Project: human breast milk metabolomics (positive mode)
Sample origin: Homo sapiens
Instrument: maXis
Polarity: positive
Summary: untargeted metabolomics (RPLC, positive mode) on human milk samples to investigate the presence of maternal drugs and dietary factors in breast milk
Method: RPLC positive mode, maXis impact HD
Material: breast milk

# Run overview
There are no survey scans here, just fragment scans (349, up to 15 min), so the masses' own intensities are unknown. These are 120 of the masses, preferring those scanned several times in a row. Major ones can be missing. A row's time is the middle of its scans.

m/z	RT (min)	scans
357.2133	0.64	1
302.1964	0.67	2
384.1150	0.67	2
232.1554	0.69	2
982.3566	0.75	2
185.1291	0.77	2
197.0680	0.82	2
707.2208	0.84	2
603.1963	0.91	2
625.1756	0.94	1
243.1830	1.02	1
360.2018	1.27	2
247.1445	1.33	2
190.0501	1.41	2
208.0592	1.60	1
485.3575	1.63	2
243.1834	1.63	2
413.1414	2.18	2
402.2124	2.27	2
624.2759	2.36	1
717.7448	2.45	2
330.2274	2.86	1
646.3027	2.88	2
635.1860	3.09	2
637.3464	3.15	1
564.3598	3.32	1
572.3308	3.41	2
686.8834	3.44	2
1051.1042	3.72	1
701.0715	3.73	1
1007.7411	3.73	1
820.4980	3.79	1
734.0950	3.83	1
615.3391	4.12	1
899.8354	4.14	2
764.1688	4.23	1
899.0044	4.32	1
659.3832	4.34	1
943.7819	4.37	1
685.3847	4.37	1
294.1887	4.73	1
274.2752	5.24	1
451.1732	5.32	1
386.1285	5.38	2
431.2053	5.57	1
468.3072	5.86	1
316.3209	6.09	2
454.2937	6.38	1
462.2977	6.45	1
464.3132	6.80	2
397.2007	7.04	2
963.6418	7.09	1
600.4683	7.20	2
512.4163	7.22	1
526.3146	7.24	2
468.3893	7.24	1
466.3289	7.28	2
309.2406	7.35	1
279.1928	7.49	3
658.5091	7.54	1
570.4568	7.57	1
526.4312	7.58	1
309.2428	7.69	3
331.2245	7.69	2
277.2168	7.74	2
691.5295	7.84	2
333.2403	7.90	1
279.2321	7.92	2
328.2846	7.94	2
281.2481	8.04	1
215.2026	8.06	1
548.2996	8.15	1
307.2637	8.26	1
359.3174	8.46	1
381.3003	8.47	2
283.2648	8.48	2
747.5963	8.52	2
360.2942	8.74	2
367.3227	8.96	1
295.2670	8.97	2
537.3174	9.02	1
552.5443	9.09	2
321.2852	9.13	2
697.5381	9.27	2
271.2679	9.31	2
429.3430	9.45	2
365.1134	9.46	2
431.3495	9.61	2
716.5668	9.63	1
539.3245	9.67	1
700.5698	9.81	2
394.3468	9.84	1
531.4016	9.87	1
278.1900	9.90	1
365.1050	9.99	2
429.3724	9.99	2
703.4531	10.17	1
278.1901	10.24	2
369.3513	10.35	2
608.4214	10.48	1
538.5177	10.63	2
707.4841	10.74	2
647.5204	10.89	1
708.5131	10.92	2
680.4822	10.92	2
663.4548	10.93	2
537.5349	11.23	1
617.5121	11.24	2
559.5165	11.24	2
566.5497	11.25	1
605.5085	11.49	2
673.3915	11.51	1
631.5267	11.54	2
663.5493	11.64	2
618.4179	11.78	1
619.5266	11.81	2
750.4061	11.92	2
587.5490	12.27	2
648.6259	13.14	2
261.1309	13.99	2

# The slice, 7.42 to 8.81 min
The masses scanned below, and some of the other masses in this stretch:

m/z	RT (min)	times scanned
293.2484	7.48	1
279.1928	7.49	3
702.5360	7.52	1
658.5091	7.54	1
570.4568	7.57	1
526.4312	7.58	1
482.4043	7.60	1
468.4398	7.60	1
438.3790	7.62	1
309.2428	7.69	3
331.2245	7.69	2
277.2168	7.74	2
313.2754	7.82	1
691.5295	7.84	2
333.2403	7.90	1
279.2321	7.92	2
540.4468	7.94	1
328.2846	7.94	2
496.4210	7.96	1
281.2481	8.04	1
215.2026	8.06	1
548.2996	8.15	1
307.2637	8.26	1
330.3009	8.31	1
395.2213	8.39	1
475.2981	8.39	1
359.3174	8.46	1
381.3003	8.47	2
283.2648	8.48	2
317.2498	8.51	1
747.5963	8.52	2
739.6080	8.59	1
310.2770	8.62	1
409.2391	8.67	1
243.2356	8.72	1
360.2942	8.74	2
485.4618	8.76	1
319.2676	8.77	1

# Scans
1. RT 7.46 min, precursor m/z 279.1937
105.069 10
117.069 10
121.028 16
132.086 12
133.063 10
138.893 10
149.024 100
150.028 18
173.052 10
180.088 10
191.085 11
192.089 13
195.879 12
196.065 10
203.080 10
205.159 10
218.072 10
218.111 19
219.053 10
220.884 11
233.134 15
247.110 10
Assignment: Best ion formula, uncertain: C20H24N+. The selected precursor is its M+1 isotope peak.

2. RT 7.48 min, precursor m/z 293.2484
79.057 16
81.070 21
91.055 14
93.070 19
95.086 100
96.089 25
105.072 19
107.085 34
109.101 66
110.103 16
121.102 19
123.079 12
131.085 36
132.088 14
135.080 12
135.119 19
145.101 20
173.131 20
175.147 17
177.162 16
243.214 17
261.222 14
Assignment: Likely formula C19H32O2 ([M+H]+, ion C19H33O2+).
Peak formulas, by exact mass: 81.070 = C6H9+; 91.055 = C7H7+; 93.070 = C7H9+; 95.086 = C7H11+; 105.072 = C8H9+; 107.085 = C8H11+; 109.101 = C8H13+; 121.102 = C9H13+; 131.085 = C10H11+; 135.080 = C9H11O+; 145.101 = C11H13+; 175.147 = C13H19+; 261.222 = C18H29O+ (loss of CH4O)

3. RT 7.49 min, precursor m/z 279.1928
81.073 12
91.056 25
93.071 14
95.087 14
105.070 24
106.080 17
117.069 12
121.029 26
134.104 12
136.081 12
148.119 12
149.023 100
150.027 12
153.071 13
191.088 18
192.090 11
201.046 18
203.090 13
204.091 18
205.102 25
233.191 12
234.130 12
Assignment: Fragments with one fitting formula: 95.087 C7H11+.

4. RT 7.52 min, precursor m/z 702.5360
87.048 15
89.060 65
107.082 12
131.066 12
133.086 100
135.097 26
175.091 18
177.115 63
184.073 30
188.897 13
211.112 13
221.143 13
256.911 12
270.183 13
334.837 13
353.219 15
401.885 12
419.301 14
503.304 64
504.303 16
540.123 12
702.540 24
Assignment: Best ion formula, uncertain: C35H76NO12+.
Peak formulas, by exact mass: 89.060 = C4H9O2+; 133.086 = C6H13O3+; 211.112 = C15H15O+; 353.219 = C16H33O8+; 503.304 = C22H47O12+; 504.303 = C21H46NO12+; 702.540 = C35H76NO12+ (precursor)

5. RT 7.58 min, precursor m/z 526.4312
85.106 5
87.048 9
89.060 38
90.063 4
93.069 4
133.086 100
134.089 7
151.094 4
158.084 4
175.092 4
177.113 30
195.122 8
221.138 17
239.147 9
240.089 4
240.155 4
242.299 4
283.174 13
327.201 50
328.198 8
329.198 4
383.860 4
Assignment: Likely formula C27H56O8 ([M+NH4]+, ion C27H60NO8+). Likely class: Organooxygen compounds.
Peak formulas, by exact mass: 195.122 = C8H19O5+; 239.147 = C10H23O6+; 283.174 = C12H27O7+; 327.201 = C14H31O8+; 328.198 = C13H30NO8+
Ranked candidates for C27H56O8 [M+NH4]+: CCCCCCCCCCCCCOCCOCCOCCOCCOCCOCCOCCO, p=0.19; CCCCCCCCCCCC(C)OCCOCCOCCOCCOCCOCCOCCO (in silico), p=0.10; other, p=0.71

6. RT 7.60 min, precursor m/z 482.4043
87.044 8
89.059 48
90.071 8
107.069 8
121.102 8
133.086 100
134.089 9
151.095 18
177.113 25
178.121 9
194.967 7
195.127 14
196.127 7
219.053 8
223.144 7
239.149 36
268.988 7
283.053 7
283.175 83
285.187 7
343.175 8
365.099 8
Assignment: Fragments with one fitting formula: 121.102 C9H13+, 107.069 C4H11O3+, 89.059 C4H9O2+, 87.044 C4H7O2+. Possible markers: 89.059 (polyethylene glycol unit).

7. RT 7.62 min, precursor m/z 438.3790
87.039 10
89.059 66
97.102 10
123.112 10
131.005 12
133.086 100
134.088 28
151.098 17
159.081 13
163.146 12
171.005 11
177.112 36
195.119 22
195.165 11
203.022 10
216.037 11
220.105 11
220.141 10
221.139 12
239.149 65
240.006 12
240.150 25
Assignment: Fragments with one fitting formula: 97.102 C7H13+, 89.059 C4H9O2+. Possible markers: 89.059 (polyethylene glycol unit).

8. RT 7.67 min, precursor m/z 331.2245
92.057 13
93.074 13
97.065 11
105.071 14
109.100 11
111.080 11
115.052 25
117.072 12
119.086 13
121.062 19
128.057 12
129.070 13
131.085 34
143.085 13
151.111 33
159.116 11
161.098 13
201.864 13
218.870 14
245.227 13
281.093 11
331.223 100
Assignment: Composition C19H32NaO3+; not identified further. This ion alone may not settle the call.
Peak formulas, by exact mass: 97.065 = C6H9O+; 105.071 = C8H9+; 111.080 = C7H11O+; 119.086 = C9H11+; 121.062 = C6H10NaO+; 129.070 = C10H9+; 131.085 = C10H11+; 143.085 = C11H11+; 161.098 = C11H13O+; 245.227 = C18H29+ (loss of CH3NaO3); 331.223 = C19H32NaO3+ (precursor)

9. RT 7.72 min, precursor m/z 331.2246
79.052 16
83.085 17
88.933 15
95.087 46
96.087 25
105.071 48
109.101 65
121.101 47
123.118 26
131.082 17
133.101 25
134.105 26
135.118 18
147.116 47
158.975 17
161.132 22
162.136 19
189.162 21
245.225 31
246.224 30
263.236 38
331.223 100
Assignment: Best ion formula, uncertain: C19H32NaO3+. This ion alone may not settle the call.
Peak formulas, by exact mass: 83.085 = C6H11+; 95.087 = C7H11+; 105.071 = C8H9+; 109.101 = C8H13+; 121.101 = C9H13+; 123.118 = C9H15+; 133.101 = C10H13+; 135.118 = C10H15+; 331.223 = C19H32NaO3+ (precursor)

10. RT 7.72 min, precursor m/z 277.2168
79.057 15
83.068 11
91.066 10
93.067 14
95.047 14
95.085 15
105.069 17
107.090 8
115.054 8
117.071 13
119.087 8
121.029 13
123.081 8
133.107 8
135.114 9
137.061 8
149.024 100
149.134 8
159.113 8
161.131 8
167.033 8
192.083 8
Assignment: Best ion formula, uncertain: C18H29O2+. Some main peaks are unassigned, so the spectrum may be mixed.

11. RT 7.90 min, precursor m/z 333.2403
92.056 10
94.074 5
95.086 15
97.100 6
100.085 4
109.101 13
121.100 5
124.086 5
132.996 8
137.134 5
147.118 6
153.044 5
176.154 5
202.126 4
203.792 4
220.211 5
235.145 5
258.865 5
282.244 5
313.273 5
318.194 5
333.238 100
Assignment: Composition C19H34NaO3+; not identified further. This ion alone may not settle the call.

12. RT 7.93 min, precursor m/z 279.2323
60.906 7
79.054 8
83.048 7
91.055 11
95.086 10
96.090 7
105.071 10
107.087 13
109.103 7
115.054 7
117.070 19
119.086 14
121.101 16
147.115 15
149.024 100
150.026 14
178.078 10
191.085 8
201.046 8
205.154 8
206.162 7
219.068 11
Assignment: Best ion formula, uncertain: C18H31O2+. Some main peaks are unassigned, so the spectrum may be mixed.

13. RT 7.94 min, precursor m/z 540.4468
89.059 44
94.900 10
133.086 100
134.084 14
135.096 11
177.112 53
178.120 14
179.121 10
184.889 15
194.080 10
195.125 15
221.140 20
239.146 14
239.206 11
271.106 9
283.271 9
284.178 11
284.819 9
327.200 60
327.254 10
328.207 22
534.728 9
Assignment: Best ion formula, uncertain: C28H62NO8+.
Peak formulas, by exact mass: 327.200 = C14H31O8+
Ranked candidates for C28H58O8 [M+NH4]+: CCCCCCCCCCCCCCOCCOCCOCCOCCOCCOCCOCCO, p=0.44; other, p=0.56

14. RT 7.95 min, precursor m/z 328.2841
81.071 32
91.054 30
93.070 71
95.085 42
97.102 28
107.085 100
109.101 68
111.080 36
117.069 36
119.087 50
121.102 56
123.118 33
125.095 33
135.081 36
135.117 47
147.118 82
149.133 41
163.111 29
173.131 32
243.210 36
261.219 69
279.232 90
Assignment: Likely formula C19H34O3 ([M+NH4]+, ion C19H38NO3+).
Peak formulas, by exact mass: 81.071 = C6H9+; 91.054 = C7H7+; 93.070 = C7H9+; 95.085 = C7H11+; 97.102 = C7H13+; 107.085 = C8H11+; 109.101 = C8H13+; 111.080 = C7H11O+; 117.069 = C9H9+; 119.087 = C9H11+; 121.102 = C9H13+; 123.118 = C9H15+; 125.095 = C8H13O+; 135.081 = C9H11O+; 135.117 = C10H15+; 147.118 = C11H15+; 149.133 = C11H17+; 163.111 = C11H15O+; 173.131 = C13H17+; 243.210 = C18H27+; 261.219 = C18H29O+; 279.232 = C18H31O2+

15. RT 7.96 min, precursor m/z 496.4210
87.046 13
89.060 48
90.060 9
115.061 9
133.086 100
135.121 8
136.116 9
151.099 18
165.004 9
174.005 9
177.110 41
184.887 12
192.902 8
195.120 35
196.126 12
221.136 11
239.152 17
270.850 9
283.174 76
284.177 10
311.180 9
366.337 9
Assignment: Best ion formula, uncertain: C26H58NO7+.
Peak formulas, by exact mass: 283.174 = C12H27O7+; 366.337 = C23H44NO2+
Ranked candidates for C26H54O7 [M+NH4]+: 3,6,9,12,15,18-Hexaoxadotriacontan-1-ol, CCCCCCCCCCCCCCOCCOCCOCCOCCOCCOCCO, p=0.40; other, p=0.60

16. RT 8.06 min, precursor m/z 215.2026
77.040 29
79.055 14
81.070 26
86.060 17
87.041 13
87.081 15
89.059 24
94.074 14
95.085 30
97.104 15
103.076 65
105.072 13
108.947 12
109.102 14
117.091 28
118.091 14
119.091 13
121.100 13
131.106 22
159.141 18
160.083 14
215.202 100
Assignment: Precursor loses C4H8 to 159.141.

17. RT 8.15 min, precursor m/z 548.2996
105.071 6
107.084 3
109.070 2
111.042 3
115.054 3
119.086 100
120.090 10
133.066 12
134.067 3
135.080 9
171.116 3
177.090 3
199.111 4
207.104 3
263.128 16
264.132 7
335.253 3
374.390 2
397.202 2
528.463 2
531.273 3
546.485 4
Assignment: Unknown.

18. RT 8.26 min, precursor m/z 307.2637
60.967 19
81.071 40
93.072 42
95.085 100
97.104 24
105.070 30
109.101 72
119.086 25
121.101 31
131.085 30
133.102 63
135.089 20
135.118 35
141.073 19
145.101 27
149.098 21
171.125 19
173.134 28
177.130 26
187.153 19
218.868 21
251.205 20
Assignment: Composition C20H35O2+; not identified further.
Peak formulas, by exact mass: 81.071 = C6H9+; 93.072 = C7H9+; 95.085 = C7H11+; 105.070 = C8H9+; 109.101 = C8H13+; 119.086 = C9H11+; 121.101 = C9H13+; 131.085 = C10H11+; 133.102 = C10H13+; 135.118 = C10H15+; 145.101 = C11H13+

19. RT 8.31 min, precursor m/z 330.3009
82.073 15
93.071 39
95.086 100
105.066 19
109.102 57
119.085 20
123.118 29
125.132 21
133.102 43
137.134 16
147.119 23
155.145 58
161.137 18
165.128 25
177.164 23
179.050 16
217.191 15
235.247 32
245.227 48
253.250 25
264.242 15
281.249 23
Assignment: Best ion formula, uncertain: C19H40NO3+.
Peak formulas, by exact mass: 93.071 = C7H9+; 95.086 = C7H11+; 109.102 = C8H13+; 119.085 = C9H11+; 123.118 = C9H15+; 125.132 = C9H17+; 133.102 = C10H13+; 137.134 = C10H17+; 147.119 = C11H15+; 155.145 = C10H19O+; 165.128 = C11H17O+; 177.164 = C13H21+; 245.227 = C18H29+; 281.249 = C18H33O2+

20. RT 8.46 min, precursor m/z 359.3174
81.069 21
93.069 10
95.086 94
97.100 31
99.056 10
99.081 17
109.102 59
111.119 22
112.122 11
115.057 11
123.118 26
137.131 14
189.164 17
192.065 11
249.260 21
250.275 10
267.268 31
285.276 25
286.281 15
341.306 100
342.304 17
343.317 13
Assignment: Probably MG 18:0, C21H42O4, as [M+H]+.
Peak formulas, by exact mass: 81.069 = C6H9+; 93.069 = C7H9+; 95.086 = C7H11+; 99.081 = C6H11O+; 109.102 = C8H13+; 111.119 = C8H15+; 123.118 = C9H15+; 137.131 = C10H17+; 189.164 = C14H21+; 249.260 = C18H33+; 267.268 = C18H35O+ (loss of C3H8O3); 341.306 = C21H41O3+ (loss of H2O)

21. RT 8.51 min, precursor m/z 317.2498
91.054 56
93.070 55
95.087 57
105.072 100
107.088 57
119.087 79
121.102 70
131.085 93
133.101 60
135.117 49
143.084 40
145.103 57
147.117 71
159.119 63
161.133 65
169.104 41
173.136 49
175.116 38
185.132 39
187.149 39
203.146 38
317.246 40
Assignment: Composition C21H33O2+; not identified further.
Peak formulas, by exact mass: 91.054 = C7H7+; 93.070 = C7H9+; 95.087 = C7H11+; 105.072 = C8H9+; 119.087 = C9H11+; 121.102 = C9H13+; 131.085 = C10H11+; 133.101 = C10H13+; 135.117 = C10H15+; 143.084 = C11H11+; 147.117 = C11H15+; 159.119 = C12H15+; 161.133 = C12H17+; 185.132 = C14H17+; 187.149 = C14H19+; 317.246 = C21H33O2+ (precursor)

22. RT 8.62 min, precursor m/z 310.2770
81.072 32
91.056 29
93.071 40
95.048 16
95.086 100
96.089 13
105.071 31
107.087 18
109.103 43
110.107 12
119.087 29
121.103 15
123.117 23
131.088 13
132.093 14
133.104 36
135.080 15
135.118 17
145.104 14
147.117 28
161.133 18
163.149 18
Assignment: Best ion formula, uncertain: C19H36NO2+.
Peak formulas, by exact mass: 93.071 = C7H9+; 95.086 = C7H11+; 105.071 = C8H9+; 107.087 = C8H11+; 119.087 = C9H11+; 121.103 = C9H13+; 123.117 = C9H15+; 135.080 = C9H11O+; 135.118 = C10H15+; 147.117 = C11H15+; 161.133 = C12H17+; 163.149 = C12H19+

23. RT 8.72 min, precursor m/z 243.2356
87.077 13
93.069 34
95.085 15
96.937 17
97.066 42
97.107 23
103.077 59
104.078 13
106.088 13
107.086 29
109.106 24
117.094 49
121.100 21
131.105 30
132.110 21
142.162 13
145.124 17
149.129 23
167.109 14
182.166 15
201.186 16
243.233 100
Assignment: Fragments with one fitting formula: 145.124 C8H17O2+.

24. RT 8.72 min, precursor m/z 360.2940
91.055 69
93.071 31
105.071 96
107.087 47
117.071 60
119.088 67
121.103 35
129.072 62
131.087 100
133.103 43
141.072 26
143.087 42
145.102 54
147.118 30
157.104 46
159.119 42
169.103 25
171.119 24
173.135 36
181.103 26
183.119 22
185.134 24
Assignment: Best ion formula, uncertain: C20H42NO2S+. The call may need more than this one scan.
Peak formulas, by exact mass: 91.055 = C7H7+; 93.071 = C7H9+; 105.071 = C8H9+; 107.087 = C8H11+; 117.071 = C9H9+; 119.088 = C6H15S+; 121.103 = C9H13+; 129.072 = C7H13S+; 131.087 = C10H11+; 133.103 = C10H13+; 145.102 = C11H13+; 147.118 = C11H15+; 157.104 = C9H17S+; 159.119 = C9H19S+; 171.119 = C10H19S+; 173.135 = C10H21S+; 183.119 = C11H19S+

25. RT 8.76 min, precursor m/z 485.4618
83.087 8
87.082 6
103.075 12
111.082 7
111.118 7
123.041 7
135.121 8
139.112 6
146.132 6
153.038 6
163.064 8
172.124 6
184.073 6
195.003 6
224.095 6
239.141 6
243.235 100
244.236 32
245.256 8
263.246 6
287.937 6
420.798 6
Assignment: Possibly a dimer of the ion at 243.235. Fragments with one fitting formula: 111.118 C8H15+, 87.082 C5H11O+, 83.087 C6H11+.

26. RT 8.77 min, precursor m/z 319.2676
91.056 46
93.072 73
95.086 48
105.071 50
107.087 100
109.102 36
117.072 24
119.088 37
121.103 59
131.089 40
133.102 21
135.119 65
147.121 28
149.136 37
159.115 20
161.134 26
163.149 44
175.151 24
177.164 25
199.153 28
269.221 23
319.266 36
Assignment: Fragments with one fitting formula: 163.149 C12H19+, 109.102 C8H13+, 107.087 C8H11+, 95.086 C7H11+, 93.072 C7H9+.

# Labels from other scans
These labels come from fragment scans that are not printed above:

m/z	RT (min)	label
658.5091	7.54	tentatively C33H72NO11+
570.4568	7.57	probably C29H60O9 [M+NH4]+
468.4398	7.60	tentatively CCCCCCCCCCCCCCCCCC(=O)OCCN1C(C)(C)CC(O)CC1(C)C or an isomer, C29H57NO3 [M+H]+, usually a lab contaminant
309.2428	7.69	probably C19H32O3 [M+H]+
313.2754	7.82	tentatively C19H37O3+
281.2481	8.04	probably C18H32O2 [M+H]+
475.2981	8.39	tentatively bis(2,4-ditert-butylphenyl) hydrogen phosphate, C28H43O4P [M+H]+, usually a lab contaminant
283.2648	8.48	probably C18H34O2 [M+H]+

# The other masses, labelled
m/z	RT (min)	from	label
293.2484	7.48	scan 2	probably C19H32O2 [M+H]+
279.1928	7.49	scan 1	perhaps an isotope peak of C20H24N+
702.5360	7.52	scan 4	tentatively C35H76NO12+
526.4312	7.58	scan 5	probably C27H56O8 [M+NH4]+
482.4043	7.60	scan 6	no label
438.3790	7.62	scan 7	no label
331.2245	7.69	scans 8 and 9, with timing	probably [M+Na]+ of the molecule that gives 309.2428 (C19H32O3)
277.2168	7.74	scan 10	tentatively C18H29O2+ (the spectrum may be mixed)
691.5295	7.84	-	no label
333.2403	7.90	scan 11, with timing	probably [M+Na]+ of the molecule that gives 328.2846 (C19H34O3)
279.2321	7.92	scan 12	tentatively C18H31O2+ (the spectrum may be mixed)
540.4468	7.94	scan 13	tentatively C28H62NO8+
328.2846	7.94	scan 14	probably C19H34O3 [M+NH4]+
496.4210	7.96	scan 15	tentatively C26H58NO7+
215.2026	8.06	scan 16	no label
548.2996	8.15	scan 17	no label
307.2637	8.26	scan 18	C20H35O2+
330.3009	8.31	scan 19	tentatively C19H40NO3+
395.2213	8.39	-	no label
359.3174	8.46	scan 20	likely MG 18:0, C21H42O4 [M+H]+
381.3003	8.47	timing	probably [M+Na]+ of the molecule that gives 359.3174 (likely MG 18:0)
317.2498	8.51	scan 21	C21H33O2+
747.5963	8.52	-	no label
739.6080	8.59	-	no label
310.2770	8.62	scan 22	tentatively C19H36NO2+
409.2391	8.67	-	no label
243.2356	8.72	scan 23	no label
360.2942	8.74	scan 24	tentatively C20H42NO2S+
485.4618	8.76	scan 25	no label
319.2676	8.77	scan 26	no label

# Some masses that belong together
- At 7.69 min, 2 masses probably come from one molecule, C19H32O3: 309.2428 [M+H]+ and 331.2245 [M+Na]+.
- At 7.94 min, 2 masses probably come from one molecule, C19H34O3: 328.2846 [M+NH4]+ and 333.2403 [M+Na]+.
- At 8.46 min, 2 masses probably come from one molecule, likely MG 18:0 (C21H42O4): 359.3174 [M+H]+ and 381.3003 [M+Na]+.